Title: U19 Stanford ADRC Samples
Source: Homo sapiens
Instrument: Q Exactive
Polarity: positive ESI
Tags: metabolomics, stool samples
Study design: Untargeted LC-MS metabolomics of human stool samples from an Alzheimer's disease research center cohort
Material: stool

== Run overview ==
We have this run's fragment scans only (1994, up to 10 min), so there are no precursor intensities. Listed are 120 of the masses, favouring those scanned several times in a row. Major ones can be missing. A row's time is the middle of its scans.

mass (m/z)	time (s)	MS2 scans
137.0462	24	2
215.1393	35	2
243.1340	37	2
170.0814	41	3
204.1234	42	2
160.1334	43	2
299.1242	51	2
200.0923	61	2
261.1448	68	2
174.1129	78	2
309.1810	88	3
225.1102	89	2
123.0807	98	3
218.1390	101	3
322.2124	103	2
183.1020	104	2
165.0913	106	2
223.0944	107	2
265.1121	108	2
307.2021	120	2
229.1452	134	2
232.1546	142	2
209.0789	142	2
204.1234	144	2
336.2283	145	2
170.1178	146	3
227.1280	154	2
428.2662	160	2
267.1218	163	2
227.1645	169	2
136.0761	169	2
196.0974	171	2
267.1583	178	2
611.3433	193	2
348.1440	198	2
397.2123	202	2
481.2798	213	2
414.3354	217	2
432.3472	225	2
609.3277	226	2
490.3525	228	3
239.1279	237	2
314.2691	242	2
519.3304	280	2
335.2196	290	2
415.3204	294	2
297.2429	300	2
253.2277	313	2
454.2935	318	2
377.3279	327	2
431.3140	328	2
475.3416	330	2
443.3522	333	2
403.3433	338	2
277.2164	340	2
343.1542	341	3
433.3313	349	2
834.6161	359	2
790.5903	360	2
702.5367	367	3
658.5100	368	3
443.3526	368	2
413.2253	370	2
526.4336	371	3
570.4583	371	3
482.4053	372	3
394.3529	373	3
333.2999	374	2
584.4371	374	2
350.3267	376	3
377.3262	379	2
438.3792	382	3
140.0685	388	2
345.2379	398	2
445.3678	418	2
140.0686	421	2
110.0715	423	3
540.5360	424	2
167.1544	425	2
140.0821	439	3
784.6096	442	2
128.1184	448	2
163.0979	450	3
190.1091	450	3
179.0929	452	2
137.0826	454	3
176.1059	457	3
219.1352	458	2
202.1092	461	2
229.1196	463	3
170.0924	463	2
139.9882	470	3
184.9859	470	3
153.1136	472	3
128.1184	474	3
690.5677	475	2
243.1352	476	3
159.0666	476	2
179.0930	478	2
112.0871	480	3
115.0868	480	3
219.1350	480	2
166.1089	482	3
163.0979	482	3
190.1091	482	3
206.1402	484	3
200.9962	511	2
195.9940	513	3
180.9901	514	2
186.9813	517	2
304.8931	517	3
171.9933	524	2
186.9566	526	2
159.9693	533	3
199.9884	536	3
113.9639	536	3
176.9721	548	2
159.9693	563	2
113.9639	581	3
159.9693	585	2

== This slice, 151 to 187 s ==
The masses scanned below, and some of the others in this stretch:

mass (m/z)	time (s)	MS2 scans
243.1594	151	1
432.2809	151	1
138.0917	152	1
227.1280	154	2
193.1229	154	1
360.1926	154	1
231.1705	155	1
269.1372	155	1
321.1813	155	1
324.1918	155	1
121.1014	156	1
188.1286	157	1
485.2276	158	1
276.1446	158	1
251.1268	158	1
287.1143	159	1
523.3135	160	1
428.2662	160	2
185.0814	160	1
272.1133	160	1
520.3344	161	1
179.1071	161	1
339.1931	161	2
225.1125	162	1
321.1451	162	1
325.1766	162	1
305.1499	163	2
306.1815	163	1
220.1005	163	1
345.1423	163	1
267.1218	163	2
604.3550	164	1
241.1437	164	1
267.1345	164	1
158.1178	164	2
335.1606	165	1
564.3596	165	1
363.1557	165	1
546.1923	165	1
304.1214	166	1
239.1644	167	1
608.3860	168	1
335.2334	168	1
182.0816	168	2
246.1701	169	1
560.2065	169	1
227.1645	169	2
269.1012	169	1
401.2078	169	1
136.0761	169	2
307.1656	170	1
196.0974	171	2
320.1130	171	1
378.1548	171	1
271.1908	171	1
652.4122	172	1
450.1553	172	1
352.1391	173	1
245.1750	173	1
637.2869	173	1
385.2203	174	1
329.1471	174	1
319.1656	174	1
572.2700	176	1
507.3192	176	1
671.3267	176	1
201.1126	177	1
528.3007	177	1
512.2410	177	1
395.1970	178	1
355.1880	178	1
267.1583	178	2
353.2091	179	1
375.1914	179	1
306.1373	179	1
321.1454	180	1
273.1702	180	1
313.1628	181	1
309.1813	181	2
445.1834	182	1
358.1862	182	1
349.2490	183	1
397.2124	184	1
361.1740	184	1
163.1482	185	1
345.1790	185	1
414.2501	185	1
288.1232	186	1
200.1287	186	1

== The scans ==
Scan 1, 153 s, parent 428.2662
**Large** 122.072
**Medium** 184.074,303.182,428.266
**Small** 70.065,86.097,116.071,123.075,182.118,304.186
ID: Tentative composition C23H34N5O3+.
Peak assignments:
m/z 70.065 C4H8N+
m/z 86.097 C5H12N+
m/z 116.071 C5H10NO2+
m/z 122.072 C6H8N3+
m/z 182.118 C10H16NO2+
m/z 303.182 C16H23N4O2+ (loss of C7H11NO)
m/z 428.266 C23H34N5O3+ precursor

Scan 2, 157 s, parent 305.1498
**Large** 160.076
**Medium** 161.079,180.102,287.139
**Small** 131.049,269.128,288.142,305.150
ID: Likely formula C16H20N2O4 ([M+H]+, ion C16H21N2O4+). Likely class: Indoles and derivatives.
Peak assignments:
m/z 131.049 C9H7O+ (loss of C7H14N2O3)
m/z 160.076 C10H10NO+ (loss of C6H11NO3)
m/z 180.102 C10H14NO2+ (loss of C6H7NO2)
m/z 269.128 C16H17N2O2+ (loss of 2 H2O)
m/z 287.139 C16H19N2O3+ (loss of H2O)
m/z 305.150 C16H21N2O4+ precursor
Candidates for C16H20N2O4 [M+H]+, with the chance of each:
O=C(O)CCCCC(=O)NCCc1c[nH]c2ccc(O)cc12 (in silico) (20%)
none of these (80%)

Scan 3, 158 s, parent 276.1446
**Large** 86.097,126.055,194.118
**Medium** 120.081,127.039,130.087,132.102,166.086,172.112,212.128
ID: Likely formula C12H21NO6 ([M+H]+, ion C12H22NO6+). Likely class: Carboxylic acids and derivatives.
Peak assignments:
m/z 86.097 C5H12N+ (loss of C7H10O6)
m/z 120.081 C8H10N+
m/z 126.055 C6H8NO2+ (loss of C6H14O4)
m/z 127.039 C6H7O3+ (loss of C6H15NO3)
m/z 130.087 C6H12NO2+ (loss of C6H10O4)
m/z 132.102 C6H14NO2+ (loss of C6H8O4)
m/z 166.086 C9H12NO2+
m/z 194.118 C11H16NO2+
m/z 212.128 C11H18NO3+ (loss of CH2O2 + H2O)
Candidates for C12H21NO6 [M+H]+, with the chance of each:
CCC(C)C(NC(=O)CC(C)(O)CC(=O)O)C(=O)O (in silico) (17%)
none of these (83%)

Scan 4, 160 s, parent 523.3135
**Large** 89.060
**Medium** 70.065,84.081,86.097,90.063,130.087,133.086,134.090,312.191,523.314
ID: By mass alone: 133.086 C6H13O3+, 130.087 C6H12NO2+, 89.060 C4H9O2+, 86.097 C5H12N+, 84.081 C5H10N+, 70.065 C4H8N+. Often a marker: 133.086 (polyethylene glycol unit), 89.060 (polyethylene glycol unit), 86.097 (leucine or isoleucine immonium); isomers are possible. Tentative formulas, best first: C26H43N4O7+, score 0.12.

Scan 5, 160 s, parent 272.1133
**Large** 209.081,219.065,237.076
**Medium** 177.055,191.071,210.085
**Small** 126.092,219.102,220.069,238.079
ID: Likely formula C12H14O6 ([M+NH4]+, ion C12H18NO6+). Likely class: Phenylpropanoic acids.
Peak assignments:
m/z 177.055 C10H9O3+
m/z 191.071 C11H11O3+
m/z 209.081 C11H13O4+ (loss of CH5NO2)
m/z 219.065 C12H11O4+ (loss of 2 H2O + NH3)
m/z 237.076 C12H13O5+ (loss of H2O + NH3)

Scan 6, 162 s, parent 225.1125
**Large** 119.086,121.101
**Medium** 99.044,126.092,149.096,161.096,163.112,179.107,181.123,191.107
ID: Ion formula C12H17O4+; adduct and structure open.
Peak assignments:
m/z 99.044 C5H7O2+ (loss of C7H10O2)
m/z 119.086 C9H11+ (loss of C3H6O4)
m/z 121.101 C9H13+ (loss of C3H4O4)
m/z 149.096 C10H13O+ (loss of C2H4O3)
m/z 161.096 C11H13O+ (loss of CH2O2 + H2O)
m/z 163.112 C11H15O+ (loss of CH2O3)
m/z 179.107 C11H15O2+ (loss of CH2O2)
m/z 181.123 C11H17O2+ (loss of CO2)

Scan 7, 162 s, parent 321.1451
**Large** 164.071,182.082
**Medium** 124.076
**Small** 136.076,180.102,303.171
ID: Ion formula C16H21N2O5+; adduct and structure open.
Peak assignments:
m/z 124.076 C7H10NO+ (loss of C9H11NO4)
m/z 136.076 C8H10NO+ (loss of C8H11NO4)
m/z 164.071 C9H10NO2+ (loss of C7H11NO3)
m/z 180.102 C10H14NO2+ (loss of C6H7NO3)
m/z 182.082 C9H12NO3+ (loss of C7H9NO2)

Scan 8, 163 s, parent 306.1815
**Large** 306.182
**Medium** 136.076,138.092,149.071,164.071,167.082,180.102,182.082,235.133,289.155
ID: Tentative composition C16H24N3O3+.
Peak assignments:
m/z 136.076 C8H10NO+ (loss of C8H14N2O2)
m/z 138.092 C8H12NO+ (loss of C8H12N2O2)
m/z 149.071 C8H9N2O+ (loss of C8H15NO2)
m/z 164.071 C9H10NO2+ (loss of C7H14N2O)
m/z 167.082 C8H11N2O2+ (loss of C8H13NO)
m/z 180.102 C10H14NO2+ (loss of C6H10N2O)
m/z 182.082 C9H12NO3+ (loss of C7H12N2)
m/z 235.133 C14H19O3+ (loss of C2H5N3)
m/z 289.155 C16H21N2O3+ (loss of NH3)
m/z 306.182 C16H24N3O3+ precursor

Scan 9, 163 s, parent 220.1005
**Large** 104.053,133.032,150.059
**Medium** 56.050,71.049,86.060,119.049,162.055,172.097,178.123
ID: Likely formula C9H17NO3S ([M+H]+, ion C9H18NO3S+).
Peak assignments:
m/z 56.050 C3H6N+ (loss of C6H12O3S)
m/z 71.049 C4H7O+ (loss of C5H11NO2S)
m/z 86.060 C4H8NO+ (loss of C5H10O2S)
m/z 104.053 C4H10NS+ (loss of C5H8O3)
m/z 119.049 C8H7O+
m/z 133.032 C5H9O2S+ (loss of C4H9NO)
m/z 150.059 C5H12NO2S+ (loss of C4H6O)
m/z 172.097 C8H14NO3+ (loss of CH4S)
Candidates for C9H17NO3S [M+H]+, with the chance of each:
Met-C4:0, CCCC(=O)NC(CCSC)C(=O)O (10%)
none of these (90%)

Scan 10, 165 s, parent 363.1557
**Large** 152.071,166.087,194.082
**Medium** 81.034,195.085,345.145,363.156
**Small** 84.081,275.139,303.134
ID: Tentative composition C18H23N2O6+.
Peak assignments:
m/z 81.034 C5H5O+
m/z 84.081 C5H10N+
m/z 152.071 C8H10NO2+
m/z 166.087 C9H12NO2+ (loss of C9H11NO4)
m/z 194.082 C10H12NO3+ (loss of C8H11NO3)
m/z 275.139 C15H19N2O3+ (loss of C3H4O3)
m/z 303.134 C16H19N2O4+ (loss of C2H4O2)
m/z 345.145 C18H21N2O5+ (loss of H2O)
m/z 363.156 C18H23N2O6+ precursor

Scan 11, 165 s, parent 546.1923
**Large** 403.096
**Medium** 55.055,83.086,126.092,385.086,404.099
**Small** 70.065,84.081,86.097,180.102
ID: By mass alone: 126.092 C7H12NO+, 86.097 C5H12N+, 84.081 C5H10N+, 83.086 C6H11+, 70.065 C4H8N+, 55.055 C4H7+.

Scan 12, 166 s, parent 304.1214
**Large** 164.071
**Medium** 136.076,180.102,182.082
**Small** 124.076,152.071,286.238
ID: Tentative composition C13H22NO5S+.
Peak assignments:
m/z 124.076 C7H10NO+ (loss of C6H12O4S)
m/z 136.076 C8H10NO+ (loss of C5H12O4S)
m/z 152.071 C8H10NO2+ (loss of C5H12O3S)
m/z 164.071 C9H10NO2+
m/z 180.102 C10H14NO2+ (loss of C3H8O3S)
m/z 182.082 C9H12NO3+ (loss of C4H10O2S)

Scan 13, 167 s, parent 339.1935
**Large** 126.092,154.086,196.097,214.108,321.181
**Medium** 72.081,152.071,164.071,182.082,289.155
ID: By mass alone: 154.086 C8H12NO2+, 152.071 C8H10NO2+, 126.092 C7H12NO+, 72.081 C4H10N+.

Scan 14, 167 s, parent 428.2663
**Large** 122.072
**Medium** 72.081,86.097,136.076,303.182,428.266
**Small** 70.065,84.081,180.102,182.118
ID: Tentative composition C23H34N5O3+.
Peak assignments:
m/z 70.065 C4H8N+
m/z 72.081 C4H10N+
m/z 84.081 C5H10N+
m/z 86.097 C5H12N+
m/z 122.072 C6H8N3+
m/z 136.076 C8H10NO+
m/z 180.102 C10H14NO2+
m/z 182.118 C10H16NO2+
m/z 303.182 C16H23N4O2+ (loss of C7H11NO)
m/z 428.266 C23H34N5O3+ precursor

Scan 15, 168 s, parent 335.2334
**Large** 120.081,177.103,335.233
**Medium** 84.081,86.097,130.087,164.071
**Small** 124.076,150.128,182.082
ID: Likely formula C19H30N2O3 ([M+H]+, ion C19H31N2O3+).
Peak assignments:
m/z 84.081 C5H10N+
m/z 86.097 C5H12N+
m/z 120.081 C8H10N+
m/z 124.076 C7H10NO+
m/z 130.087 C6H12NO2+
m/z 150.128 C10H16N+ (loss of C9H15NO3)
m/z 164.071 C9H10NO2+ (loss of C10H21NO)
m/z 177.103 C10H13N2O+ (loss of C9H18O2)
m/z 182.082 C9H12NO3+ (loss of C10H19N)
m/z 335.233 C19H31N2O3+ precursor

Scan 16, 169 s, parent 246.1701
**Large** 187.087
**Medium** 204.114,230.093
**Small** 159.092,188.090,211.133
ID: Tentative composition C12H24NO4+. Some main peaks are unassigned, so the spectrum may be mixed.

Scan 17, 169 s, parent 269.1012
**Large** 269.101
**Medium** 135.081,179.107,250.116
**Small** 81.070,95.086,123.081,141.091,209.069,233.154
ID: Likely formula C12H14N4O2 ([M+Na]+, ion C12H14N4NaO2+). Another ion of the same compound would help confirm this.
Peak assignments:
m/z 81.070 C6H9+ (loss of C6H5N4NaO2)
m/z 95.086 C7H11+ (loss of C5H3N4NaO2)
m/z 123.081 C8H11O+ (loss of C4H3N4NaO)
m/z 135.081 C9H11O+ (loss of C3H3N4NaO)
m/z 141.091 C8H13O2+ (loss of C4HN4Na)
m/z 209.069 C11H10N2NaO+ (loss of CH4N2O)
m/z 269.101 C12H14N4NaO2+ precursor

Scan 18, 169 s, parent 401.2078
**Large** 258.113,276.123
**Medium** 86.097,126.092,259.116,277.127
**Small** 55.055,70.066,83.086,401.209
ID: Likely formula C22H28N2O5 ([M+H]+, ion C22H29N2O5+). This scan alone may not settle the call.
Peak assignments:
m/z 55.055 C4H7+
m/z 70.066 C4H8N+
m/z 83.086 C6H11+
m/z 86.097 C5H12N+
m/z 126.092 C7H12NO+
m/z 258.113 C15H16NO3+ (loss of C7H13NO2)
m/z 276.123 C15H18NO4+ (loss of C7H11NO)
m/z 401.209 C22H29N2O5+ precursor
Candidates for C22H28N2O5 [M+H]+, with the chance of each:
O=C(CCc1ccc(O)cc1)NCCCCNC(=O)CCc1ccc(O)c(O)c1 (in silico) (17%)
none of these (83%)

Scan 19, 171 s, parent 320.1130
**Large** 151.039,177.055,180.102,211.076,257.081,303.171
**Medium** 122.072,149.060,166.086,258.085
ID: Tentative composition C16H18NO6+.
Peak assignments:
m/z 149.060 C9H9O2+ (loss of C7H9NO4)
m/z 151.039 C8H7O3+ (loss of C8H11NO3)
m/z 166.086 C9H12NO2+ (loss of C7H6O4)
m/z 177.055 C10H9O3+ (loss of C6H9NO3)
m/z 180.102 C10H14NO2+ (loss of C6H4O4)
m/z 211.076 C14H11O2+ (loss of C2H7NO4)
m/z 257.081 C15H13O4+ (loss of CH5NO2)

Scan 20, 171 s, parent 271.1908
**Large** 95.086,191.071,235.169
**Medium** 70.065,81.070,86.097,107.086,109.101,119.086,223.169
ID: Neutral losses: 2 H2O to 235.169. By mass alone: 109.101 C8H13+, 107.086 C8H11+, 95.086 C7H11+, 86.097 C5H12N+, 81.070 C6H9+, 70.065 C4H8N+. Often a marker: 86.097 (leucine or isoleucine immonium), 70.065 (proline immonium); isomers are possible.

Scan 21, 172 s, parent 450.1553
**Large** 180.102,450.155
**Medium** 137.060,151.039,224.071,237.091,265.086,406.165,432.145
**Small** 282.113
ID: Likely formula C25H23NO7 ([M+H]+, ion C25H24NO7+).
Peak assignments:
m/z 137.060 C8H9O2+
m/z 151.039 C8H7O3+
m/z 180.102 C10H14NO2+
m/z 224.071 C14H10NO2+
m/z 237.091 C16H13O2+
m/z 265.086 C17H13O3+ (loss of C8H11NO4)
m/z 282.113 C17H16NO3+ (loss of C8H8O4)
m/z 406.165 C24H24NO5+ (loss of CO2)
m/z 432.145 C25H22NO6+ (loss of H2O)
m/z 450.155 C25H24NO7+ precursor

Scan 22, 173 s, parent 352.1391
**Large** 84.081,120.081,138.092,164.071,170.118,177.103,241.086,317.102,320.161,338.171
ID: Neutral losses: H2O + NH3 to 317.102. By mass alone: 170.118 C9H16NO2+, 138.092 C8H12NO+, 120.081 C8H10N+, 84.081 C5H10N+. Often a marker: 120.081 (phenylalanine immonium), 84.081 (lysine or pipecolate immonium); isomers are possible.

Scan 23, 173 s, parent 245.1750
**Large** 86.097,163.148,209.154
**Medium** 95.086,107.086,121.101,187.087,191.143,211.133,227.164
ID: Neutral losses: H2O to 227.164, 2 H2O to 209.154, 3 H2O to 191.143. By mass alone: 95.086 C7H11+, 86.097 C5H12N+. Often a marker: 86.097 (leucine or isoleucine immonium); isomers are possible.

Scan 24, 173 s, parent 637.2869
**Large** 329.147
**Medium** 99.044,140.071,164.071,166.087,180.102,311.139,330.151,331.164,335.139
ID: By mass alone: 140.071 C7H10NO2+, 99.044 C5H7O2+.

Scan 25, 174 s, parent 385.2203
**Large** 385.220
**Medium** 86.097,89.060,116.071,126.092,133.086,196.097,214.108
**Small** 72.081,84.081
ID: By mass alone: 133.086 C6H13O3+, 126.092 C7H12NO+, 116.071 C5H10NO2+, 89.060 C4H9O2+, 86.097 C5H12N+, 84.081 C5H10N+, 72.081 C4H10N+. Often a marker: 133.086 (polyethylene glycol unit), 89.060 (polyethylene glycol unit), 86.097 (leucine or isoleucine immonium); isomers are possible.

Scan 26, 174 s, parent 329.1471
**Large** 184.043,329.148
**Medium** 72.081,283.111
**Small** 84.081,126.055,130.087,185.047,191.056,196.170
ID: Ion formula C16H22N2NaO4+; adduct and structure open. Another ion of the same compound would help confirm this.

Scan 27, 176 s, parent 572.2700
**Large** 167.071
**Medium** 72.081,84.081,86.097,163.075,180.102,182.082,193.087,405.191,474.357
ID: Tentative composition C27H42NO12+.
Peak assignments:
m/z 163.075 C10H11O2+
m/z 167.071 C9H11O3+
m/z 180.102 C10H14NO2+
m/z 182.082 C9H12NO3+
m/z 193.087 C11H13O3+
m/z 405.191 C22H29O7+ (loss of C5H13NO5)

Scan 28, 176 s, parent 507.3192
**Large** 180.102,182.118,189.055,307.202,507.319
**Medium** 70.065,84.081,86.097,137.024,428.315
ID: By mass alone: 86.097 C5H12N+, 84.081 C5H10N+, 70.065 C4H8N+. Often a marker: 86.097 (leucine or isoleucine immonium), 84.081 (lysine or pipecolate immonium), 70.065 (proline immonium); isomers are possible.

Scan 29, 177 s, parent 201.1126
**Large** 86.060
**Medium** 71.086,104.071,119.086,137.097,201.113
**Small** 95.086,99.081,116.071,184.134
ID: Likely formula C10H16O4 ([M+H]+, ion C10H17O4+). Some main peaks are unassigned, so the spectrum may be mixed.

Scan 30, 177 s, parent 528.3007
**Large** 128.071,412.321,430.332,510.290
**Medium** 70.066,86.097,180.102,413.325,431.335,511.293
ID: Tentative composition C27H46NO7S+.
Peak assignments:
m/z 70.066 C4H8N+
m/z 86.097 C5H12N+
m/z 128.071 C6H10NO2+
m/z 180.102 C10H14NO2+
m/z 430.332 C27H44NO3+ (loss of H2O4S)
m/z 510.290 C27H44NO6S+ (loss of H2O)

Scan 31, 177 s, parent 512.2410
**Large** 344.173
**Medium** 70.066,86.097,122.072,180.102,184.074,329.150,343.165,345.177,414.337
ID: By mass alone: 122.072 C6H8N3+, 86.097 C5H12N+, 70.066 C4H8N+.

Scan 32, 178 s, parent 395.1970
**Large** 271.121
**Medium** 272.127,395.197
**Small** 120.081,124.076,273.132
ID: Tentative composition C23H27N2O4+.
Peak assignments:
m/z 120.081 C8H10N+
m/z 124.076 C7H10NO+
m/z 271.121 C16H17NO3+•
m/z 395.197 C23H27N2O4+ precursor

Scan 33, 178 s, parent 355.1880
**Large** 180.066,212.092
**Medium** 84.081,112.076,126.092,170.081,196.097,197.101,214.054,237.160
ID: Tentative formulas, best first: C17H27N2O6+, score 0.51. Top candidate: [M+H]+ of C17H26N2O6. Under C17H27N2O6+: peaks explained: 237.160 C13H21N2O2+, 212.092 C10H14NO4+, 196.097 C10H14NO3+, 180.066 C9H10NO3+, 170.081 C8H12NO3+, 126.092 C7H12NO+, 112.076 C6H10NO+, 84.081 C5H10N+.

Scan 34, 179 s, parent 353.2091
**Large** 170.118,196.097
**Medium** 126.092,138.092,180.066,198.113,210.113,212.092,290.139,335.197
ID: Likely formula C18H28N2O5 ([M+H]+, ion C18H29N2O5+).
Peak assignments:
m/z 126.092 C7H12NO+
m/z 138.092 C8H12NO+
m/z 170.118 C9H16NO2+ (loss of C9H13NO3)
m/z 180.066 C9H10NO3+ (loss of C9H19NO2)
m/z 196.097 C10H14NO3+ (loss of C8H15NO2)
m/z 198.113 C10H16NO3+ (loss of C8H13NO2)
m/z 210.113 C11H16NO3+ (loss of C7H13NO2)
m/z 212.092 C10H14NO4+ (loss of C8H15NO)
m/z 290.139 C16H20NO4+
m/z 335.197 C18H27N2O4+ (loss of H2O)

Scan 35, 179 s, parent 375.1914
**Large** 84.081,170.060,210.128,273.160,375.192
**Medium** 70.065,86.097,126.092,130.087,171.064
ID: Elutes with scan 34, and the two masses fit one molecule, C18H28N2O5, as [M+H]+ there and [M+Na]+ here. From this scan alone: Tentative composition C20H27N2O5+.
Peak assignments:
m/z 70.065 C4H8N+
m/z 84.081 C5H10N+
m/z 86.097 C5H12N+
m/z 126.092 C7H12NO+
m/z 130.087 C6H12NO2+
m/z 170.060 C11H8NO+
m/z 210.128 C15H16N+ (loss of C5H11NO5)
m/z 273.160 C16H21N2O2+ (loss of C4H6O3)
m/z 375.192 C20H27N2O5+ precursor

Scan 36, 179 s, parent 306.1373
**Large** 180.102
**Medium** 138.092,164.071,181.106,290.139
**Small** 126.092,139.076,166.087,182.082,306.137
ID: Tentative composition C13H24NO5S+. The call may need more than this one scan.
Peak assignments:
m/z 126.092 C7H12NO+ (loss of C6H12O4S)
m/z 138.092 C8H12NO+ (loss of C5H12O4S)
m/z 139.076 C8H11O2+ (loss of C5H13NO3S)
m/z 164.071 C9H10NO2+
m/z 166.087 C9H12NO2+
m/z 180.102 C10H14NO2+
m/z 182.082 C9H12NO3+
m/z 306.137 C13H24NO5S+ precursor

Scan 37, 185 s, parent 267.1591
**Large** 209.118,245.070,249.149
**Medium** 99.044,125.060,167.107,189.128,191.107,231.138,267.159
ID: Likely formula C15H22O4 ([M+H]+, ion C15H23O4+).
Peak assignments:
m/z 99.044 C5H7O2+ (loss of C10H16O2)
m/z 125.060 C7H9O2+ (loss of C8H14O2)
m/z 167.107 C10H15O2+ (loss of C5H8O2)
m/z 189.128 C13H17O+ (loss of C2H6O3)
m/z 191.107 C12H15O2+ (loss of C3H8O2)
m/z 209.118 C12H17O3+ (loss of C3H6O)
m/z 231.138 C15H19O2+ (loss of 2 H2O)
m/z 249.149 C15H21O3+ (loss of H2O)
m/z 267.159 C15H23O4+ precursor

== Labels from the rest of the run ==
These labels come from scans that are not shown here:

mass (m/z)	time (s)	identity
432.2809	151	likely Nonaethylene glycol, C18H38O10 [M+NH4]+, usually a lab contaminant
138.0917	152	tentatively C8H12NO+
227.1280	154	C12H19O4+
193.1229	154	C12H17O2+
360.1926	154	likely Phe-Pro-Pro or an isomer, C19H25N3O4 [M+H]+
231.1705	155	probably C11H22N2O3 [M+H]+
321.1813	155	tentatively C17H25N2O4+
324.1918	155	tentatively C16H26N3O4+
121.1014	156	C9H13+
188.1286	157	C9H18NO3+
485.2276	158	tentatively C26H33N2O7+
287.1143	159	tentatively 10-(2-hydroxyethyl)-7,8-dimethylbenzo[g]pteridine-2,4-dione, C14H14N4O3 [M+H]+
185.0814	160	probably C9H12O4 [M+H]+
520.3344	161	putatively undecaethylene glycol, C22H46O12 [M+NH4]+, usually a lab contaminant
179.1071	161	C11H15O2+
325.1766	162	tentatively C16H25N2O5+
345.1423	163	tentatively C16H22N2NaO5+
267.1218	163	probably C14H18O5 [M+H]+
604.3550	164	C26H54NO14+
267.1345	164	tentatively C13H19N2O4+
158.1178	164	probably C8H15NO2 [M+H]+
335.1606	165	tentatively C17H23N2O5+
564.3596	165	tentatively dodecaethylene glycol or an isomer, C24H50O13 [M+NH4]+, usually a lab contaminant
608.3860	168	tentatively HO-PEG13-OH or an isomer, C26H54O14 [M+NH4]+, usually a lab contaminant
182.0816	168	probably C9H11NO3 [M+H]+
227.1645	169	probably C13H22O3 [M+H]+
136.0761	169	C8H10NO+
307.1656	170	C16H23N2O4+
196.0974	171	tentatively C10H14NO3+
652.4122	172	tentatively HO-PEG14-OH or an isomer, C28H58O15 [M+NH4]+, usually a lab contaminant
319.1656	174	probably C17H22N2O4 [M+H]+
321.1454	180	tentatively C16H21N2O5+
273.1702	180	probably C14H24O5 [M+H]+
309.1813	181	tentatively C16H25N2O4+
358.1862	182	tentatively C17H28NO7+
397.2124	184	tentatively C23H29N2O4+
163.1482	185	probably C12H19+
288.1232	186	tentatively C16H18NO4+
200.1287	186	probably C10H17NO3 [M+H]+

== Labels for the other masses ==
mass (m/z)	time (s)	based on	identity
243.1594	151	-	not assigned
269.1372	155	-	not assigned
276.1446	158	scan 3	probably C12H21NO6 [M+H]+
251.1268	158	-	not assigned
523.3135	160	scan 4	not assigned
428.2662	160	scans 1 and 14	tentatively C23H34N5O3+
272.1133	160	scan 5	probably C12H14O6 [M+NH4]+
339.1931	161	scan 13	not assigned
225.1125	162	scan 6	C12H17O4+
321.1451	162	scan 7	C16H21N2O5+
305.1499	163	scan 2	probably C16H20N2O4 [M+H]+
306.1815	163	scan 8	tentatively C16H24N3O3+
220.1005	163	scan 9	probably C9H17NO3S [M+H]+
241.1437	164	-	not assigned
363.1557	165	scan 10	tentatively C18H23N2O6+
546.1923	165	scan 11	not assigned
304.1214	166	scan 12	tentatively C13H22NO5S+
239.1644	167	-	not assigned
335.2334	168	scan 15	probably C19H30N2O3 [M+H]+
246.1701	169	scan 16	tentatively C12H24NO4+ (the spectrum may be mixed)
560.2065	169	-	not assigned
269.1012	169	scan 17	probably C12H14N4O2 [M+Na]+
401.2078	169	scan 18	probably C22H28N2O5 [M+H]+
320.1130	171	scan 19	tentatively C16H18NO6+
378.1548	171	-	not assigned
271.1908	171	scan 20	not assigned
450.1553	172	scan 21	probably C25H23NO7 [M+H]+
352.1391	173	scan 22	not assigned
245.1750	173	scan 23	not assigned
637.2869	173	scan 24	not assigned
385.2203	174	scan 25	not assigned
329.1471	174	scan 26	probably C16H22N2NaO4+
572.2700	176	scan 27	tentatively C27H42NO12+
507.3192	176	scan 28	not assigned
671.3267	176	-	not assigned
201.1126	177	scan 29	probably C10H16O4 [M+H]+ (the spectrum may be mixed)
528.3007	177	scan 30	tentatively C27H46NO7S+
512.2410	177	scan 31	not assigned
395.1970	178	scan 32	tentatively C23H27N2O4+
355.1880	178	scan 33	not assigned
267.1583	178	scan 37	probably C15H22O4 [M+H]+
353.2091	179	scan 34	probably C18H28N2O5 [M+H]+
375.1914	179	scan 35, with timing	tentatively C20H27N2O5+, though it may just be [M+Na]+ of the molecule that gives 353.2091 (C18H28N2O5)
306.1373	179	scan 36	tentatively C13H24NO5S+
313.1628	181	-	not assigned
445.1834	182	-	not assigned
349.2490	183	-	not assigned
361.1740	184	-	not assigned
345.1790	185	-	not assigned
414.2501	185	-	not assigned